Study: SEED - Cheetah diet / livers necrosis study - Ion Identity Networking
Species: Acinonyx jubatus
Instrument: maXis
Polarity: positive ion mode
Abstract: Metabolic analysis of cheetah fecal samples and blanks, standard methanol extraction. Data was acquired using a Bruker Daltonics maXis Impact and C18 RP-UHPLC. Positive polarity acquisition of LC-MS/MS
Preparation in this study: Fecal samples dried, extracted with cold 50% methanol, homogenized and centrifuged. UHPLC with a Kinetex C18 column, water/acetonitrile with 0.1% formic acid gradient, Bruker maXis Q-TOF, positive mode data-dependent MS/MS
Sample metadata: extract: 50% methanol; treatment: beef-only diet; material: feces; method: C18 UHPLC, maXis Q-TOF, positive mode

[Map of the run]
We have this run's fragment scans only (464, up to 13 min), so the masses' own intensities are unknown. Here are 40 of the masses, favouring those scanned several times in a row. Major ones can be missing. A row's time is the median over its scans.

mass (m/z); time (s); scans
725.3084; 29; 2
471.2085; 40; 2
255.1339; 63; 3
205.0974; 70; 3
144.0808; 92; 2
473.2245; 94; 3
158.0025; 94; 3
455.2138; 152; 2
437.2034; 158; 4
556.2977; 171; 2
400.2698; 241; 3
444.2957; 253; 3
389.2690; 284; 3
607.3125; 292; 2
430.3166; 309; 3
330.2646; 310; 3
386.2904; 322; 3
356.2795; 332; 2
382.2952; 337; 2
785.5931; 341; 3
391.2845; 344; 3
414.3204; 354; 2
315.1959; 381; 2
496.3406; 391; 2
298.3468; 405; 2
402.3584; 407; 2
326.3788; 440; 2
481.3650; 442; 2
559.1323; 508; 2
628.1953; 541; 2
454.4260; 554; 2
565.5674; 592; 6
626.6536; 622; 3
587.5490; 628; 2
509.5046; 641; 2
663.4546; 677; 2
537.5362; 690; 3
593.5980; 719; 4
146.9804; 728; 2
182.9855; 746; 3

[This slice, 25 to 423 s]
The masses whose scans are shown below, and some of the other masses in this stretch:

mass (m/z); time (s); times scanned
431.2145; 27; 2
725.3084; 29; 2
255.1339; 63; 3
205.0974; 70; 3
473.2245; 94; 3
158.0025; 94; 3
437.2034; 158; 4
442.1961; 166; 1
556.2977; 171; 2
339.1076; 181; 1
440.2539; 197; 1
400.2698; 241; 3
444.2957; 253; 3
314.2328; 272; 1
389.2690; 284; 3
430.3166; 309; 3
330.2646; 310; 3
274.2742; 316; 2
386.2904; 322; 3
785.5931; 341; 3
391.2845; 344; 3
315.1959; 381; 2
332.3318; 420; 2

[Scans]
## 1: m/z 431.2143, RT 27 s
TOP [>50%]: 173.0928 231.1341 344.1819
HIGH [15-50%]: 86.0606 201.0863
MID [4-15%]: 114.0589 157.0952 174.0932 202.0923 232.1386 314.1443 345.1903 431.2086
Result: C18H31N4O8+; most likely C18H30N4O8 as [M+H]+. No structure assigned.
Chance of each structure for C18H30N4O8 [M+H]+: CC(C)C(NC(=O)C1CC(O)CN1C(=O)C1CC(O)CN1C(=O)C(N)CO)C(=O)O (in silico) (20%); not listed (80%)
Peak formulas, by exact mass: 344.1819 C15H26N3O6+ loss of C3H5NO2; 231.1341 C10H19N2O4+; 201.0863 C8H13N2O4+; 173.0928 C7H13N2O3+; 86.0606 C4H8NO+

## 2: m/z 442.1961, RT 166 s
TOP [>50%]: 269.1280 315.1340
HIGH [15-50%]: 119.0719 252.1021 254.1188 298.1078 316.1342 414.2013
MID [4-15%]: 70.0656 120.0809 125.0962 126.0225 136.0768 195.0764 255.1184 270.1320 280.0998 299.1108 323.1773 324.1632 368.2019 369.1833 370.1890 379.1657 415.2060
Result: C23H28N3O6+; most likely C23H27N3O6 as [M+H]+. No structure assigned.
Chance of each structure for C23H27N3O6 [M+H]+: CC(C)C1NC(=O)C(N)Cc2ccc(O)c(c2)Oc2ccc(cc2)CC(C(=O)O)NC1=O (in silico) (17%); not listed (83%)
Peak formulas, by exact mass: 414.2013 C22H28N3O5+ loss of CO; 379.1657 C22H23N2O4+ loss of CH5NO2; 316.1342 C21H18NO2+; 315.1340 C17H19N2O4+ loss of C6H9NO2; 298.1078 C17H16NO4+ loss of C6H12N2O2; 269.1280 C16H17N2O2+ loss of C7H11NO4; 254.1188 C16H16NO2+ loss of C7H12N2O4; 252.1021 C16H14NO2+ loss of C7H14N2O4; 195.0764 C9H11N2O3+; 125.0962 C8H13O+; 120.0809 C8H10N+; 70.0656 C4H8N+

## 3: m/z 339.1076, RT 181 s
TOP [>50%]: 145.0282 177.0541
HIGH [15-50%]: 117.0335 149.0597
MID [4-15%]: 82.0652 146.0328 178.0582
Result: Ion formula C16H19O8+; adduct and structure open. Class: Cinnamic acids and derivatives.
Peak formulas, by exact mass: 177.0541 C10H9O3+ loss of C6H10O5; 149.0597 C9H9O2+ loss of C7H10O6; 145.0282 C9H5O2+ loss of C7H14O6; 117.0335 C8H5O+

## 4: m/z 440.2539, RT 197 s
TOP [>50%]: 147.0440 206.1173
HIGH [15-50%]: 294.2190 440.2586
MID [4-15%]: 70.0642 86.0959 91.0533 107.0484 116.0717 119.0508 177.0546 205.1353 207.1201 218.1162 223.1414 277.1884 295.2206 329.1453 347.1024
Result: C25H34N3O4+; most likely C25H33N3O4 as [M+H]+. No structure assigned. Class: Cinnamic acids and derivatives.
Chance of each structure for C25H33N3O4 [M+H]+: NCCCCN(CCCNC(=O)CCc1ccc(O)cc1)C(=O)C=Cc1ccc(O)cc1 (in silico) (13%); O=C(C=Cc1ccc(O)cc1)NCCCCNCCCNC(=O)CCc1ccc(O)cc1 (in silico) (9%); not listed (78%)
Peak formulas, by exact mass: 440.2586 C25H34N3O4+ precursor; 206.1173 C12H16NO2+; 177.0546 C10H9O3+; 147.0440 C9H7O2+; 116.0717 C5H10NO2+; 107.0484 C7H7O+; 86.0959 C5H12N+; 70.0642 C4H8N+

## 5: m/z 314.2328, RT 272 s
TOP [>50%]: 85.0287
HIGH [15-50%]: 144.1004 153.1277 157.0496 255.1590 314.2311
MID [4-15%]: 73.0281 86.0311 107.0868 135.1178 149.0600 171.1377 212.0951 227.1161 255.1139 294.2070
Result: Ion formula C17H32NO4+; adduct and structure open. Class: Fatty Acyls.
Peak formulas, by exact mass: 314.2311 C17H32NO4+ precursor; 255.1590 C14H23O4+ loss of C3H9N; 171.1377 C10H19O2+ loss of C7H13NO2; 157.0496 C7H9O4+ loss of C10H23N; 153.1277 C10H17O+ loss of C7H15NO3; 149.0600 C9H9O2+; 135.1178 C10H15+ loss of C7H17NO4; 85.0287 C4H5O2+; 73.0281 C3H5O2+

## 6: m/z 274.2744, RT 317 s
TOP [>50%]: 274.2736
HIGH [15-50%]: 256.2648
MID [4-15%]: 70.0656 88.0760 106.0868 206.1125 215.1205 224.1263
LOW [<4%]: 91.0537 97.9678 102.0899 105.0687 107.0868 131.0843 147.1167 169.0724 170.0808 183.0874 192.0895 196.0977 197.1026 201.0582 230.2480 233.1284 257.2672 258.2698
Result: C16H36NO2+; most likely C16H35NO2 as [M+H]+. No structure assigned.
Chance of each structure: Lauryldiethanolamine, CCCCCCCCCCCCN(CCO)CCO as [M+H]+ (38%); Palmitic acid, CCCCCCCCCCCCCCCC(=O)O as [M+NH4]+ (31%); Methyl pentadecanoate, CCCCCCCCCCCCCCC(=O)OC as [M+NH4]+ (4%); not listed (27%)
Peak formulas, by exact mass: 274.2736 C16H36NO2+ precursor; 256.2648 C16H34NO+ loss of H2O; 230.2480 C14H32NO+ loss of C2H4O; 106.0868 C4H12NO2+ loss of C12H24; 88.0760 C4H10NO+ loss of C12H26O; 70.0656 C4H8N+

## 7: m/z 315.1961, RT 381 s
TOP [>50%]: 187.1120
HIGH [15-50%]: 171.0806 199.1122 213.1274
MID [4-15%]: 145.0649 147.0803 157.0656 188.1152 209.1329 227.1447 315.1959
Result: C20H26O3, seen as [M+H]+. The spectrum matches 1,4a-dimethyl-9-oxo-7-propan-2-yl-3,4,10,10a-tetrahydro-2H-phenanthrene-1-carboxylic acid, OC(=O)C1(C)CCCC2(C)c3ccc(C(C)C)cc3C(=O)CC12 (MSI level 2).
Peak formulas, by exact mass: 315.1959 C20H27O3+ precursor; 213.1274 C15H17O+ loss of C5H10O2; 209.1329 C16H17+ loss of C4H10O3; 199.1122 C14H15O+ loss of C6H12O2; 187.1120 C13H15O+ loss of C7H12O2; 171.0806 C12H11O+ loss of C8H16O2; 157.0656 C11H9O+ loss of C9H18O2; 147.0803 C10H11O+ loss of C10H16O2; 145.0649 C10H9O+ loss of C10H18O2

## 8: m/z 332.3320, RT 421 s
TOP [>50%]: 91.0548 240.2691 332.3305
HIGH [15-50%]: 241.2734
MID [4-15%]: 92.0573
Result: Benzyl-dimethyl-tetradecylammonium, CCCCCCCCCCCCCC[N+](C)(C)Cc1ccccc1 or a close isomer (C23H42N, [M]+).
Peak formulas, by exact mass: 332.3305 C23H42N+ precursor; 240.2691 C16H34N+ loss of C7H8; 91.0548 C7H7+

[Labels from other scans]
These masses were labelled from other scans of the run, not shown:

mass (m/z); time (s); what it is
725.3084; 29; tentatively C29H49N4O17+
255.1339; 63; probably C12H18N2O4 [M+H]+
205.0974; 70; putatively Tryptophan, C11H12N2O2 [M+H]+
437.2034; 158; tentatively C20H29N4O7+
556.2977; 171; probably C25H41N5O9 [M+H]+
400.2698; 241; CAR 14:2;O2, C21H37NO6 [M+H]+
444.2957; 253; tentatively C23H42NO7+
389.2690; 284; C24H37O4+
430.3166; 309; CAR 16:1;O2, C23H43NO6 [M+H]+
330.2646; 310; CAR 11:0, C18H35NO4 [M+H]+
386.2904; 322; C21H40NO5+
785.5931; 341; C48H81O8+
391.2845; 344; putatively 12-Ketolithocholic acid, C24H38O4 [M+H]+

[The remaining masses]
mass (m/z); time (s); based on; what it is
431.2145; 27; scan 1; probably C18H30N4O8 [M+H]+
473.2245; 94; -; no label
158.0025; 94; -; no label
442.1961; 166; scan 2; probably C23H27N3O6 [M+H]+
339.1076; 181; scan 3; C16H19O8+
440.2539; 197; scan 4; probably C25H33N3O4 [M+H]+
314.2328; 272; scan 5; C17H32NO4+
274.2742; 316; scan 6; probably C16H35NO2 [M+H]+
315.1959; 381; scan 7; putatively 1,4a-dimethyl-9-oxo-7-propan-2-yl-3,4,10,10a-tetrahydro-2H-phenanthrene-1-carboxylic acid, C20H26O3 [M+H]+
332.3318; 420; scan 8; Benzyl-dimethyl-tetradecylammonium or an isomer, C23H42N [M]+, usually a lab contaminant